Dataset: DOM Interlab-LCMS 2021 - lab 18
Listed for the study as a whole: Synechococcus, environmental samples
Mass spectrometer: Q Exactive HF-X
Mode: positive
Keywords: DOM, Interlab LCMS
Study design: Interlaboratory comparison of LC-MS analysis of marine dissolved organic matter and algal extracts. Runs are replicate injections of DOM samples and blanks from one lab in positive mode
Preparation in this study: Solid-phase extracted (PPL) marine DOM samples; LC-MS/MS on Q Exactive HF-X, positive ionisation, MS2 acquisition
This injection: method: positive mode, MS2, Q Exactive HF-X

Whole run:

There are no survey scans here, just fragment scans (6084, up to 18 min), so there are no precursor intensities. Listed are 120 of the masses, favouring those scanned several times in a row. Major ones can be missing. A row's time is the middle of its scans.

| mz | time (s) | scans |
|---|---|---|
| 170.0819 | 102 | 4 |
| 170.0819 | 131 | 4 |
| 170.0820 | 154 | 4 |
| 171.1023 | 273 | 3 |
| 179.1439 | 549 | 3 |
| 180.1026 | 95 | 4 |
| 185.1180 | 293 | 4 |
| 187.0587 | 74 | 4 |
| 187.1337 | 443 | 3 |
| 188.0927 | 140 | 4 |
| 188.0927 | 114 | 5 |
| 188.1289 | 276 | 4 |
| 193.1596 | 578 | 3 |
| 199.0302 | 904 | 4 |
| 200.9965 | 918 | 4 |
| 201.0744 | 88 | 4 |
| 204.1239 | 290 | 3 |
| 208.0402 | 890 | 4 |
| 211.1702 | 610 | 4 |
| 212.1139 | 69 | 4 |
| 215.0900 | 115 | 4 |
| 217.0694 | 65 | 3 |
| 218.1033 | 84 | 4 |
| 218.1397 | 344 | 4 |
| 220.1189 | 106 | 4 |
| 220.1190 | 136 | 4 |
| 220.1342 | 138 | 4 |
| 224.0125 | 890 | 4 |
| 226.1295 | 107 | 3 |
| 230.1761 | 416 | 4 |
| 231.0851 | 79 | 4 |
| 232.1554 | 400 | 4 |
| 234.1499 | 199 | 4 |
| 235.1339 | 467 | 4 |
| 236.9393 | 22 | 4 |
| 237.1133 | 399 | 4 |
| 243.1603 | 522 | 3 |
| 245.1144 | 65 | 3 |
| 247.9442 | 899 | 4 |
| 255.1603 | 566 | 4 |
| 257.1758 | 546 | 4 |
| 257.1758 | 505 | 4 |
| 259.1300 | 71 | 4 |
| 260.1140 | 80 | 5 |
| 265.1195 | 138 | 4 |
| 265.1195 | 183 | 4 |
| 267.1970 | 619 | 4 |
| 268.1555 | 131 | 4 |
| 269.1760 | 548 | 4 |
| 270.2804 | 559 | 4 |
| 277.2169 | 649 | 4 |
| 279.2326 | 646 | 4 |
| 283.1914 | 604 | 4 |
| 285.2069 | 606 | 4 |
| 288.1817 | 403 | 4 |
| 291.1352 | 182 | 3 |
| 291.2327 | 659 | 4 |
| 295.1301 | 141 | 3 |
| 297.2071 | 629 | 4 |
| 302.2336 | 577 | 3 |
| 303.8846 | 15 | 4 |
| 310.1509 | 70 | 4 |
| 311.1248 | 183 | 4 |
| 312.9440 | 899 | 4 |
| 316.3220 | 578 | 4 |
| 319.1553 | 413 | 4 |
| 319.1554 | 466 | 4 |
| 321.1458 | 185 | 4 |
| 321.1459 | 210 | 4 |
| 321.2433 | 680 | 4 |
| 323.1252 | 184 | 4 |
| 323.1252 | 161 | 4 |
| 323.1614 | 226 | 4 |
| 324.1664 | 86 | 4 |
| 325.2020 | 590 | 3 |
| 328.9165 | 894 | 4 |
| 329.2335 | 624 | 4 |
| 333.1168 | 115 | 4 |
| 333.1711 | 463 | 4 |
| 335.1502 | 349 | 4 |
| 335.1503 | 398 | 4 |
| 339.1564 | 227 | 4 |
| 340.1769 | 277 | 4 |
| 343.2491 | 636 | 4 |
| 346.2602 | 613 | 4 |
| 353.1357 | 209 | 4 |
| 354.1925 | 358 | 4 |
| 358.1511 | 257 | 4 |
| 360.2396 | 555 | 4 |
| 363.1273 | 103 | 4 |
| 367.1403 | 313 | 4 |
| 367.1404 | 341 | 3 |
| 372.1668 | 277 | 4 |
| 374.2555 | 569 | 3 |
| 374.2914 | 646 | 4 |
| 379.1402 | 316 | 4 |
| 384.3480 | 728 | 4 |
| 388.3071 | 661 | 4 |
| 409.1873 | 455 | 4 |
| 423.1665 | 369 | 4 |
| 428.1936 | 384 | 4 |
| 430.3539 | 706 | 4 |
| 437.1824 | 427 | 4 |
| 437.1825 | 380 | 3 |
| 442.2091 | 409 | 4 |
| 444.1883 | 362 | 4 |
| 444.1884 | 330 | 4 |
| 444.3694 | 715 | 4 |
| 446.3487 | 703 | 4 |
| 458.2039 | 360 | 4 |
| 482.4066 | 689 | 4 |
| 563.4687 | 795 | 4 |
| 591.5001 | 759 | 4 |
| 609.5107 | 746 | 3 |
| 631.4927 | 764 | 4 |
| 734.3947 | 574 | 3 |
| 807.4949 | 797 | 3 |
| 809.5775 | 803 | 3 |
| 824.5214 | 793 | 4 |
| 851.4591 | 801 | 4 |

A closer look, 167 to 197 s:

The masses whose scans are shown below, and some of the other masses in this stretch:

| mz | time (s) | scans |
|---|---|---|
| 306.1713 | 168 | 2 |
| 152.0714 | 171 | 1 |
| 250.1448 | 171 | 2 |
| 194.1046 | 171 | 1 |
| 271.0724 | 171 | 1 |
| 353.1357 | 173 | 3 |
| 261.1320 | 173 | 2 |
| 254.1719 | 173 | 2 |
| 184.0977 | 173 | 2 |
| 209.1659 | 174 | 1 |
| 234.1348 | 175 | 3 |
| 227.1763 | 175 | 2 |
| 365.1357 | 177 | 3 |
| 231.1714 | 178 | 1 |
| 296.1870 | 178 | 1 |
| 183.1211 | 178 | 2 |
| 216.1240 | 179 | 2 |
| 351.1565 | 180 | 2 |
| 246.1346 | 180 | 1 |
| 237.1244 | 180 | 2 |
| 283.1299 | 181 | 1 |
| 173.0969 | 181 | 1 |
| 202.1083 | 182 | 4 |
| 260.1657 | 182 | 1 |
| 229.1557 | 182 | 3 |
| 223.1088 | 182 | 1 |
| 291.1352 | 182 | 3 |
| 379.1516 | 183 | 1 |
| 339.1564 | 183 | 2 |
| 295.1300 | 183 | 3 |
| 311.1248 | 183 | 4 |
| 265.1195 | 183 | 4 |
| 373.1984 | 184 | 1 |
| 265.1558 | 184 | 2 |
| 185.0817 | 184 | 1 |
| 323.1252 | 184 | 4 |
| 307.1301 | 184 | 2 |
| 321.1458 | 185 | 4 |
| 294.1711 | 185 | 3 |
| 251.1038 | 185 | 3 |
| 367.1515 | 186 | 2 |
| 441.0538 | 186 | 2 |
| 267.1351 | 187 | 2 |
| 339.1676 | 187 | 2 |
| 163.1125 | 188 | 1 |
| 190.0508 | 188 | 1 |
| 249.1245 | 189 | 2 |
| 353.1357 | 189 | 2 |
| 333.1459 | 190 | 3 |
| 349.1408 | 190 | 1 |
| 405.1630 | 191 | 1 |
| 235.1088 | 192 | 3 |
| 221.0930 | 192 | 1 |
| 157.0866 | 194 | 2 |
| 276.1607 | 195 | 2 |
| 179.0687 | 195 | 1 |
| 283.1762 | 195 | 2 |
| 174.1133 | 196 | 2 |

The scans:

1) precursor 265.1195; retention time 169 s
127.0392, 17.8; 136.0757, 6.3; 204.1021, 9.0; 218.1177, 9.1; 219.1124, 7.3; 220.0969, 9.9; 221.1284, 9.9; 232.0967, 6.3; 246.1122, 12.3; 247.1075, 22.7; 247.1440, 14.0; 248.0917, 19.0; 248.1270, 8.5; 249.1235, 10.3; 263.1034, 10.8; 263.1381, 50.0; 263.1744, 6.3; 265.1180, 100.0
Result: Tentative composition C13H17N2O4+.

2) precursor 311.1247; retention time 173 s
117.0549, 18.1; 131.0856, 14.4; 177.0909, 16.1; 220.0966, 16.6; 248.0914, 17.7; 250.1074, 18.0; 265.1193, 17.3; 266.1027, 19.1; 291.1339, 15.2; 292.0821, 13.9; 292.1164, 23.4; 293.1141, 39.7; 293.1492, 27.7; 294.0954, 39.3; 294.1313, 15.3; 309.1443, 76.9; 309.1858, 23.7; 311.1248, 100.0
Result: C14H19N2O6+; most likely C14H18N2O6 as [M+H]+. No structure assigned. Confidence 0.84.
Assigned peaks: 311.1248 C14H19N2O6+ (precursor); 293.1141 C14H17N2O5+ (H2O lost); 266.1027 C13H16NO5+ (CH3NO lost); 265.1193 C13H17N2O4+ (CH2O2 lost); 250.1074 C13H16NO4+ (CH3NO2 lost); 248.0914 C13H14NO4+ (CH5NO2 lost); 220.0966 C12H14NO3+ (C2H5NO3 lost); 177.0909 C11H13O2+; 131.0856 C10H11+; 117.0549 C5H9O3+
Candidates for C14H18N2O6 [M+H]+, with the chance of each: NC(=O)CCC(NC(Cc1ccc(O)cc1)C(=O)O)C(=O)O, p=12%; something else, p=88%

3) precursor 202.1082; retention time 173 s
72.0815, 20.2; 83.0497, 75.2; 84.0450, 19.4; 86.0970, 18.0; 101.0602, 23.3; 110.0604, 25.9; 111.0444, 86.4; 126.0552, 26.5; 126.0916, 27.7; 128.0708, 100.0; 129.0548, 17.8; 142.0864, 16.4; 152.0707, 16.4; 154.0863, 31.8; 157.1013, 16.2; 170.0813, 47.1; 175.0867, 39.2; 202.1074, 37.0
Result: The ion is C9H16NO4+. Confidence 1.00.
Assigned peaks: 202.1074 C9H16NO4+ (precursor); 170.0813 C8H12NO3+ (CH4O lost); 154.0863 C8H12NO2+ (CH4O2 lost); 152.0707 C8H10NO2+; 142.0864 C7H12NO2+ (C2H4O2 lost); 129.0548 C6H9O3+ (C3H7NO lost); 128.0708 C6H10NO2+ (C3H6O2 lost); 126.0916 C7H12NO+ (C2H4O3 lost); 126.0552 C6H8NO2+ (C3H8O2 lost); 111.0444 C6H7O2+ (C3H9NO2 lost); 110.0604 C6H8NO+ (C3H8O3 lost); 101.0602 C5H9O2+; 86.0970 C5H12N+; 84.0450 C4H6NO+; 83.0497 C5H7O+; 72.0815 C4H10N+

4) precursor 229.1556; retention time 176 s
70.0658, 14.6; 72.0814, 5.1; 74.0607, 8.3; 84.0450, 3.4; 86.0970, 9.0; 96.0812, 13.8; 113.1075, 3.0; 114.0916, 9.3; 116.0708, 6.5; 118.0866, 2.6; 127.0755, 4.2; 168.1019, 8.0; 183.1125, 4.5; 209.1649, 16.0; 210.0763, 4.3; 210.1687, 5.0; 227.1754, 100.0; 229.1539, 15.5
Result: The ion is C11H21N2O3+. A better scan would help confirm this. Much of the strong signal is not assigned to this ion.

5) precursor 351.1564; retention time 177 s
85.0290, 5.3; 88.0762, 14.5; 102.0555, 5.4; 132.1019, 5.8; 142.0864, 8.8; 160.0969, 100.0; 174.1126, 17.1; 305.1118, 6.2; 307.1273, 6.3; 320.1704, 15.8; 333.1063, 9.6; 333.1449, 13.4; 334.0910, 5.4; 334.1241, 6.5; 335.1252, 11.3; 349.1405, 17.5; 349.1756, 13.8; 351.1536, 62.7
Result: Precursor loses H2O to 333.1449. Ranked ion formulas (unconfirmed): C17H23N2O6+ 0.54. Top candidate: [M+H]+ of C17H22N2O6. Assuming C17H23N2O6+: peaks explained: 335.1252 C16H19N2O6+, 333.1449 C17H21N2O5+, 174.1126 C8H16NO3+, 160.0969 C7H14NO3+, 142.0864 C7H12NO2+, 132.1019 C6H14NO2+, 102.0555 C4H8NO2+, 88.0762 C4H10NO+, 85.0290 C4H5O2+.

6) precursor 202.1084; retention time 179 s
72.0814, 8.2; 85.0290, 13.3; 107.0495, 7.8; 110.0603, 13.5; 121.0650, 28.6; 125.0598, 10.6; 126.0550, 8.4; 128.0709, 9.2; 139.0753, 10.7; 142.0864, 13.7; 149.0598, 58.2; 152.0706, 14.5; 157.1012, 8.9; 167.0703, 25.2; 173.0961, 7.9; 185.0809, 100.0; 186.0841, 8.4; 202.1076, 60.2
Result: The ion is C9H16NO4+. Confidence 0.97.
Assigned peaks: 202.1076 C9H16NO4+ (precursor); 185.0809 C9H13O4+ (NH3 lost); 167.0703 C9H11O3+ (H2O + NH3 lost); 152.0706 C8H10NO2+; 149.0598 C9H9O2+ (2 H2O + NH3 lost); 142.0864 C7H12NO2+ (C2H4O2 lost); 139.0753 C8H11O2+ (CH5NO2 lost); 128.0709 C6H10NO2+ (C3H6O2 lost); 126.0550 C6H8NO2+ (C3H8O2 lost); 125.0598 C7H9O2+ (C2H7NO2 lost); 121.0650 C8H9O+; 110.0603 C6H8NO+ (C3H8O3 lost); 107.0495 C7H7O+; 85.0290 C4H5O2+; 72.0814 C4H10N+

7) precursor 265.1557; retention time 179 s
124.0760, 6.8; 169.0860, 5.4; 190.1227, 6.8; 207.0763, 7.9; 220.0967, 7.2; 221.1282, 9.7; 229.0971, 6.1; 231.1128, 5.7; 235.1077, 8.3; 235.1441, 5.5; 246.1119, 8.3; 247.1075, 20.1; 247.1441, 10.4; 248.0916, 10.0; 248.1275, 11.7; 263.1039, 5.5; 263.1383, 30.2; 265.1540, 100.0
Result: Tentative composition C14H21N2O3+. Confidence 0.66.
Assigned peaks: 265.1540 C14H21N2O3+ (precursor); 247.1441 C14H19N2O2+ (H2O lost); 235.1441 C13H19N2O2+ (CH2O lost); 235.1077 C12H15N2O3+ (C2H6 lost); 231.1128 C13H15N2O2+; 221.1282 C12H17N2O2+ (C2H4O lost); 220.0967 C12H14NO3+ (C2H7N lost); 207.0763 C10H11N2O3+ (C4H10 lost); 190.1227 C12H16NO+ (C2H5NO2 lost); 169.0860 C9H13O3+ (C5H8N2 lost); 124.0760 C7H10NO+

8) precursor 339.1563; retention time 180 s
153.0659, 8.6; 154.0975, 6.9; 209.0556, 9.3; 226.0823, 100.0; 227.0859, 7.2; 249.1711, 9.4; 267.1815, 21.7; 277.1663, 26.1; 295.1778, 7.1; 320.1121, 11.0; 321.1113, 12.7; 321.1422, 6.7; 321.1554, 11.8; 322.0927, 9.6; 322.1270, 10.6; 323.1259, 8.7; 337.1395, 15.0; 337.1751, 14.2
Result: The ion is C16H23N2O6+. This ion alone may not settle the call.

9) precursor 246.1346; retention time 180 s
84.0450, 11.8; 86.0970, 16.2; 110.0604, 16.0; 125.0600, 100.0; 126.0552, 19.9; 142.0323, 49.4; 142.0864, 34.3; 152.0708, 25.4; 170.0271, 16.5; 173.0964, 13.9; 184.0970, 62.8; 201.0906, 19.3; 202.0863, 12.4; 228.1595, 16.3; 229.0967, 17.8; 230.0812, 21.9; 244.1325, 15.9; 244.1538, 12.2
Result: Low-mass fragments fit 110.0604 C6H8NO+, 86.0970 C5H12N+, 84.0450 C4H6NO+.

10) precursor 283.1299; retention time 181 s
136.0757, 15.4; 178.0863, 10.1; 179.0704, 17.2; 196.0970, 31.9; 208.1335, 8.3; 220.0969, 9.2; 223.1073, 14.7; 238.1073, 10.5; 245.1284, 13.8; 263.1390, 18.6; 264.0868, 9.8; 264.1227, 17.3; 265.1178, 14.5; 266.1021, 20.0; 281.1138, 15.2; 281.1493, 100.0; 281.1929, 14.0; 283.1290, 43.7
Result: C13H19N2O5+; most likely C13H18N2O5 as [M+H]+. No structure assigned.

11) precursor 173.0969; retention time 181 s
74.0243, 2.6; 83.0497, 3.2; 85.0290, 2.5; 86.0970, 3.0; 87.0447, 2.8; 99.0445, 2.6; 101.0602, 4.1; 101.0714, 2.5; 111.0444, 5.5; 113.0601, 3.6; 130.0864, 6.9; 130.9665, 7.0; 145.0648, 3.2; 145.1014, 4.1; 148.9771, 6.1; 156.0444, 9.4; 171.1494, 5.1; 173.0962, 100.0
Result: Precursor loses CO to 145.1014, C2H4 to 145.0648. Low-mass fragments fit 145.1014 C11H13+.

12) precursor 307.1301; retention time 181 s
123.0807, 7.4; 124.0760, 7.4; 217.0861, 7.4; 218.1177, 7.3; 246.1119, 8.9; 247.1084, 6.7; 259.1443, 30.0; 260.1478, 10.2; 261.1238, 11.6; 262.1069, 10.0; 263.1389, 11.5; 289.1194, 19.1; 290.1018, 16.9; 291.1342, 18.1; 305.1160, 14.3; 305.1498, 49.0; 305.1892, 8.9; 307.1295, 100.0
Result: Tentative composition C15H19N2O5+. Confidence 0.81.
Assigned peaks: 307.1295 C15H19N2O5+ (precursor); 290.1018 C15H16NO5+ (NH3 lost); 289.1194 C15H17N2O4+ (H2O lost); 263.1389 C14H19N2O3+ (CO2 lost); 262.1069 C14H16NO4+ (CH3NO lost); 261.1238 C14H17N2O3+ (CH2O2 lost); 247.1084 C13H15N2O3+ (C2H4O2 lost); 218.1177 C13H16NO2+ (C2H3NO3 lost); 217.0861 C13H13O3+ (C2H6N2O2 lost); 124.0760 C7H10NO+; 123.0807 C8H11O+

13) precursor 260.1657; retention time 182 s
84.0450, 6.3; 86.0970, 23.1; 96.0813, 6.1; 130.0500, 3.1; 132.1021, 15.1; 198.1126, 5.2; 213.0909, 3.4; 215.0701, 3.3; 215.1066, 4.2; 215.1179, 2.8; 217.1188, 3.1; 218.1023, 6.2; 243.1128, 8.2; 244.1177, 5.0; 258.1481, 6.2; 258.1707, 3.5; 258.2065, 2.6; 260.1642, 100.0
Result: C16H22NO2+; most likely C16H21NO2 as [M+H]+. No structure assigned. Confidence 0.82.
Assigned peaks: 260.1642 C16H22NO2+ (precursor); 215.1066 C14H15O2+ (C2H7N lost); 132.1021 C6H14NO2+; 96.0813 C6H10N+; 86.0970 C5H12N+; 84.0450 C4H6NO+

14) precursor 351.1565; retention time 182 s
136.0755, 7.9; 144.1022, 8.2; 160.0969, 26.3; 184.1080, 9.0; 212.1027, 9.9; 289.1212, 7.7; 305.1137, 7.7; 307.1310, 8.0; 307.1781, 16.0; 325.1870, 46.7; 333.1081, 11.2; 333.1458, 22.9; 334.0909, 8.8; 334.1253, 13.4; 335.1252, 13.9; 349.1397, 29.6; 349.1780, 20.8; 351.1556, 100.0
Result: Tentative composition C17H23N2O6+.

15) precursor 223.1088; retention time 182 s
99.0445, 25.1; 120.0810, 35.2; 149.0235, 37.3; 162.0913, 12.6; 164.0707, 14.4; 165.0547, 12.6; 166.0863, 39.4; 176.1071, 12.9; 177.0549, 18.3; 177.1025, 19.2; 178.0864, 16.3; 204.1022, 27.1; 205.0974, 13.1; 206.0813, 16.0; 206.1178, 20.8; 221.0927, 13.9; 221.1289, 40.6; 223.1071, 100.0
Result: C11H15N2O3+; most likely C11H14N2O3 as [M+H]+. No structure assigned. Confidence 0.85.
Assigned peaks: 223.1071 C11H15N2O3+ (precursor); 206.0813 C11H12NO3+ (NH3 lost); 205.0974 C11H13N2O2+ (H2O lost); 178.0864 C10H12NO2+ (CH3NO lost); 177.1025 C10H13N2O+ (CH2O2 lost); 177.0549 C10H9O3+ (CH6N2 lost); 166.0863 C9H12NO2+ (C2H3NO lost); 165.0547 C9H9O3+ (C2H6N2 lost); 164.0707 C9H10NO2+ (C2H5NO lost); 162.0913 C10H12NO+ (CH3NO2 lost); 149.0235 C8H5O3+ (C3H10N2 lost); 120.0810 C8H10N+; 99.0445 C5H7O2+
Candidates for C11H14N2O3 [M+H]+, with the chance of each: Glycyl-phenylalanine, NCC(=O)NC(Cc1ccccc1)C(=O)O, p=32%; something else, p=68%

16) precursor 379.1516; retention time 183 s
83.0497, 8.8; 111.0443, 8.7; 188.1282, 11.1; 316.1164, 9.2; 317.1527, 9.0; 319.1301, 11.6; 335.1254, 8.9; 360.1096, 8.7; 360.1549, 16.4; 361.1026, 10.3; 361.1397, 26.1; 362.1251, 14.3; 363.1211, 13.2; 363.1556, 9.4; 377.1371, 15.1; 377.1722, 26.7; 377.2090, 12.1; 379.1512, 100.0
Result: Tentative composition C18H23N2O7+. Confidence 0.59.
Assigned peaks: 379.1512 C18H23N2O7+ (precursor); 363.1211 C17H19N2O7+ (CH4 lost); 362.1251 C18H20NO7+ (NH3 lost); 361.1397 C18H21N2O6+ (H2O lost); 335.1254 C16H19N2O6+ (C2H4O lost); 319.1301 C16H19N2O5+ (C2H4O2 lost); 188.1282 C9H18NO3+; 111.0443 C6H7O2+; 83.0497 C5H7O+

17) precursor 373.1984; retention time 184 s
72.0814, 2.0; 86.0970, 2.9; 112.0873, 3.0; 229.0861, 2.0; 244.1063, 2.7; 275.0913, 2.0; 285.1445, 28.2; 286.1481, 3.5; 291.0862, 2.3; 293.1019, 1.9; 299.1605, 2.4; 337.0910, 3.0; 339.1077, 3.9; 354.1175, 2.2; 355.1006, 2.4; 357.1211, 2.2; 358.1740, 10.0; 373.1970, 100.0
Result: Low-mass fragments fit 112.0873 C5H10N3+, 86.0970 C5H12N+, 72.0814 C4H10N+.

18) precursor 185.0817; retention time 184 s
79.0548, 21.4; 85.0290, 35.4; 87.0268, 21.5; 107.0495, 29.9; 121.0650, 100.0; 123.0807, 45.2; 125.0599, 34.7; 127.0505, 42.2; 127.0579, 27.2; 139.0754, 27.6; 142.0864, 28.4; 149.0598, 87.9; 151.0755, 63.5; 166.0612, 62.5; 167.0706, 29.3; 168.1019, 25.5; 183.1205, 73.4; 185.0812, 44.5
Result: C9H13O4+; most likely C9H12O4 as [M+H]+. No structure assigned. Confidence 0.84.
Assigned peaks: 185.0812 C9H13O4+ (precursor); 167.0706 C9H11O3+ (H2O lost); 149.0598 C9H9O2+ (2 H2O lost); 139.0754 C8H11O2+ (CH2O2 lost); 125.0599 C7H9O2+ (C2H4O2 lost); 123.0807 C8H11O+ (CH2O3 lost); 121.0650 C8H9O+ (CH2O2 + H2O lost); 107.0495 C7H7O+ (C2H6O3 lost); 85.0290 C4H5O2+; 79.0548 C6H7+

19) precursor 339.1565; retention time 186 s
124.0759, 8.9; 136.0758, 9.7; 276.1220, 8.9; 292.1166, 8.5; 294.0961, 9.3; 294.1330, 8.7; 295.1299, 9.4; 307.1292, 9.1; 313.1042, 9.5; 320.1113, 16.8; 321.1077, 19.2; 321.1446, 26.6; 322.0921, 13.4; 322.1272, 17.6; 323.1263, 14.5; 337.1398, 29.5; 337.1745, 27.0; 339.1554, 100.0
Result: Tentative composition C16H23N2O6+. This ion alone may not settle the call.

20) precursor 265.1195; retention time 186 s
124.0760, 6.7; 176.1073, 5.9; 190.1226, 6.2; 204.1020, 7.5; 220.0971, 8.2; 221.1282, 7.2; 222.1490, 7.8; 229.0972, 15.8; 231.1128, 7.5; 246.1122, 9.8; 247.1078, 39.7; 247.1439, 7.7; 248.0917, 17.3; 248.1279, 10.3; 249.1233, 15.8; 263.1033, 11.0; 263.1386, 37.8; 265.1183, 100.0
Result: C13H17N2O4+; most likely C13H16N2O4 as [M+H]+. No structure assigned. Confidence 0.79.
Assigned peaks: 265.1183 C13H17N2O4+ (precursor); 248.0917 C13H14NO4+ (NH3 lost); 247.1078 C13H15N2O3+ (H2O lost); 229.0972 C13H13N2O2+ (2 H2O lost); 221.1282 C12H17N2O2+ (CO2 lost); 220.0971 C12H14NO3+ (CH3NO lost); 204.1020 C12H14NO2+ (CH3NO2 lost); 190.1226 C12H16NO+ (CHNO3 lost); 176.1073 C11H14NO+ (C2H3NO3 lost); 124.0760 C7H10NO+
Candidates for C13H16N2O4 [M+H]+, with the chance of each: COc1ccc(C2=NNC(=O)CC2CO)cc1OC, p=29%; something else, p=71%

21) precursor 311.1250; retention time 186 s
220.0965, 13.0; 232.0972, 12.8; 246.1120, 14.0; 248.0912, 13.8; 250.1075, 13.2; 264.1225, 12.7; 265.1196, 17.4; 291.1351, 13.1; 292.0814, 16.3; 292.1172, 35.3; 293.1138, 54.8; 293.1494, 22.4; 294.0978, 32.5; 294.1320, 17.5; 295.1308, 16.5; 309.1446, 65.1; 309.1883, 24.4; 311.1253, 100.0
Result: C14H19N2O6+; most likely C14H18N2O6 as [M+H]+. No structure assigned. Confidence 0.86.
Assigned peaks: 311.1253 C14H19N2O6+ (precursor); 294.0978 C14H16NO6+ (NH3 lost); 293.1138 C14H17N2O5+ (H2O lost); 265.1196 C13H17N2O4+ (CH2O2 lost); 250.1075 C13H16NO4+ (CH3NO2 lost); 232.0972 C13H14NO3+ (CH5NO3 lost); 220.0965 C12H14NO3+ (C2H5NO3 lost)
Candidates for C14H18N2O6 [M+H]+, with the chance of each: NC(=O)CCC(NC(Cc1ccc(O)cc1)C(=O)O)C(=O)O, p=12%; something else, p=88%

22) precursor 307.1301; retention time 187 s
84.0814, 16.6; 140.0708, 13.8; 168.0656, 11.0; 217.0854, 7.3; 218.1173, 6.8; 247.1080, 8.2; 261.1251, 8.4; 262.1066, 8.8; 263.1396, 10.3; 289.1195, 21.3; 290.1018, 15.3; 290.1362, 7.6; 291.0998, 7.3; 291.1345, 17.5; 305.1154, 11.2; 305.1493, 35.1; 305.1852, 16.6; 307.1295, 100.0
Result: C15H19N2O5+; most likely C15H18N2O5 as [M+H]+. No structure assigned. Confidence 0.79.
Assigned peaks: 307.1295 C15H19N2O5+ (precursor); 291.0998 C14H15N2O5+ (CH4 lost); 290.1018 C15H16NO5+ (NH3 lost); 289.1195 C15H17N2O4+ (H2O lost); 263.1396 C14H19N2O3+ (CO2 lost); 261.1251 C14H17N2O3+ (CH2O2 lost); 247.1080 C13H15N2O3+ (C2H4O2 lost); 218.1173 C13H16NO2+ (C2H3NO3 lost); 168.0656 C8H10NO3+; 140.0708 C7H10NO2+; 84.0814 C5H10N+

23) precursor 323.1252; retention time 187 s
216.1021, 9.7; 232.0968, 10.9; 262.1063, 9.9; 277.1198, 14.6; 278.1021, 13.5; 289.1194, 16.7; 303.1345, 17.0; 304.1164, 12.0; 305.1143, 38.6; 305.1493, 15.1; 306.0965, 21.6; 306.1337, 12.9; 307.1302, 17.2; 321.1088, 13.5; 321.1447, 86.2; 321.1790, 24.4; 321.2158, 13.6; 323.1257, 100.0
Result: Tentative composition C15H19N2O6+. A better scan would help confirm this.

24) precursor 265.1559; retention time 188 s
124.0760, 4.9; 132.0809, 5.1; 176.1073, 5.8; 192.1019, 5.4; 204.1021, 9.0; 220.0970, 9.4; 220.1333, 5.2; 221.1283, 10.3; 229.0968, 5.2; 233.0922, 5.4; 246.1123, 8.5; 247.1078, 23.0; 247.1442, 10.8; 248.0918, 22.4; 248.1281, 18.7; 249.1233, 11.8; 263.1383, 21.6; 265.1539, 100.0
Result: Tentative composition C14H21N2O3+. Confidence 0.57.
Assigned peaks: 265.1539 C14H21N2O3+ (precursor); 249.1233 C13H17N2O3+ (CH4 lost); 248.1281 C14H18NO3+ (NH3 lost); 247.1442 C14H19N2O2+ (H2O lost); 221.1283 C12H17N2O2+ (C2H4O lost); 220.1333 C13H18NO2+ (CH3NO lost); 220.0970 C12H14NO3+ (C2H7N lost); 204.1021 C12H14NO2+ (C2H7NO lost); 192.1019 C11H14NO2+ (C3H7NO lost); 176.1073 C11H14NO+ (C3H7NO2 lost); 132.0809 C9H10N+; 124.0760 C7H10NO+

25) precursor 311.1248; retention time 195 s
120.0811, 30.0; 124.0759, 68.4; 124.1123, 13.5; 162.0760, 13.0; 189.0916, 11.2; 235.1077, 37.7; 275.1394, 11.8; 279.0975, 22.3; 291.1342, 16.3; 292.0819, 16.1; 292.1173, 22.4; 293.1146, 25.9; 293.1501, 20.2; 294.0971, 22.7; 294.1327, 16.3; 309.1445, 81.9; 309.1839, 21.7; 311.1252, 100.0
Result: C14H19N2O6+; most likely C14H18N2O6 as [M+H]+. No structure assigned. Confidence 0.84.
Assigned peaks: 311.1252 C14H19N2O6+ (precursor); 294.0971 C14H16NO6+ (NH3 lost); 293.1146 C14H17N2O5+ (H2O lost); 279.0975 C13H15N2O5+ (CH4O lost); 235.1077 C12H15N2O3+ (C2H4O3 lost); 189.0916 C12H13O2+; 162.0760 C6H12NO4+; 124.1123 C8H14N+; 124.0759 C7H10NO+; 120.0811 C8H10N+

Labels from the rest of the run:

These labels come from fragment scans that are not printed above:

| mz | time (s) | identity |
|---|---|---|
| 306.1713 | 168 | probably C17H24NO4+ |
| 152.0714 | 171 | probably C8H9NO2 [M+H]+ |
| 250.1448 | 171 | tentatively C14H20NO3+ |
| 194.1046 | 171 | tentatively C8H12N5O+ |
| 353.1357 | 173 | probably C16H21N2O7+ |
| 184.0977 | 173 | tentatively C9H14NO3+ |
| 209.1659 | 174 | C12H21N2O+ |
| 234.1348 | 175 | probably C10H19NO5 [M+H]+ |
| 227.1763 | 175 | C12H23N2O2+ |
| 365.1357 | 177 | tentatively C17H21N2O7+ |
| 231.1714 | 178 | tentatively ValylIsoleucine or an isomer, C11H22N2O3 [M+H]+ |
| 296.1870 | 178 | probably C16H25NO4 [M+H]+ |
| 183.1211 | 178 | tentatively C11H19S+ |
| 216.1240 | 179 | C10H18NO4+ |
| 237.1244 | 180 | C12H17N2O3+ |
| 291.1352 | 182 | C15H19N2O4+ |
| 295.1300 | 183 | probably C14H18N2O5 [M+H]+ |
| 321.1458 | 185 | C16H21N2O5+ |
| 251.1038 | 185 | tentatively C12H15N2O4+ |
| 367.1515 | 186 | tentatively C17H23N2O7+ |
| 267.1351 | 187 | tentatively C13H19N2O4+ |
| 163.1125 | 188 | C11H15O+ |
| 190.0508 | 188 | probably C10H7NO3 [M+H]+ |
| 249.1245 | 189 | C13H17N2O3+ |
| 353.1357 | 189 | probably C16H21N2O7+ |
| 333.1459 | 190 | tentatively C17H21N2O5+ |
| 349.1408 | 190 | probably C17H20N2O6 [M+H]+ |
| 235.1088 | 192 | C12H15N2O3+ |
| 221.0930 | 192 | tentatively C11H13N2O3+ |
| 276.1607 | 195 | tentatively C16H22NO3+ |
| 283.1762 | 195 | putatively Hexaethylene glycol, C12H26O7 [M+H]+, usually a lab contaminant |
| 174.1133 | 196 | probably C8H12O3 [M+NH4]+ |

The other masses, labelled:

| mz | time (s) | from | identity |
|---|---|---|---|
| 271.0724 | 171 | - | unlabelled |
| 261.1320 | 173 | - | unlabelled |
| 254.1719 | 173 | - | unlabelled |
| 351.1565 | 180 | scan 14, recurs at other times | tentatively C17H23N2O6+ (perhaps background, or a peak's tail) |
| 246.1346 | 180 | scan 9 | unlabelled |
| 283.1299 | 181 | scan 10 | probably C13H18N2O5 [M+H]+ |
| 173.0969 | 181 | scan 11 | unlabelled |
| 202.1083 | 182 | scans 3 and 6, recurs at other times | C9H16NO4+ (perhaps background, or a peak's tail) |
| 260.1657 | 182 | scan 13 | probably C16H21NO2 [M+H]+ |
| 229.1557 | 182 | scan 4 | probably C11H21N2O3+ (the spectrum may be mixed) |
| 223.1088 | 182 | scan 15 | probably C11H14N2O3 [M+H]+ |
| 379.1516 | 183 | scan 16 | tentatively C18H23N2O7+ |
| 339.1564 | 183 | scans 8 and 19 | probably C16H23N2O6+ |
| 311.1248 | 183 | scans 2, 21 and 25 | probably C14H18N2O6 [M+H]+ |
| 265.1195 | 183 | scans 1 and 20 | probably C13H16N2O4 [M+H]+ |
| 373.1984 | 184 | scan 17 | unlabelled |
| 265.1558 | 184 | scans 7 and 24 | tentatively C14H21N2O3+ |
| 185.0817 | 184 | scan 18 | probably C9H12O4 [M+H]+ |
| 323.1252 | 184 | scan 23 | tentatively C15H19N2O6+ |
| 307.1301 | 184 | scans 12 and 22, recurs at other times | probably C15H18N2O5 [M+H]+ (perhaps background, or a peak's tail) |
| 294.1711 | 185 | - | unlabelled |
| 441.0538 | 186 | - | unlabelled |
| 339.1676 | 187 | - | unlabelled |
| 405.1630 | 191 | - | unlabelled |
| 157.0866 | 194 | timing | probably [M+H]+ of the molecule that gives 174.1133 (C8H12O3) |
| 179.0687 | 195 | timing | probably [M+Na]+ of the molecule that gives 174.1133 (C8H12O3) |

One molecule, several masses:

- At 196 s, 3 masses probably come from one molecule, C8H12O3: 174.1133 [M+NH4]+, 157.0866 [M+H]+ and 179.0687 [M+Na]+.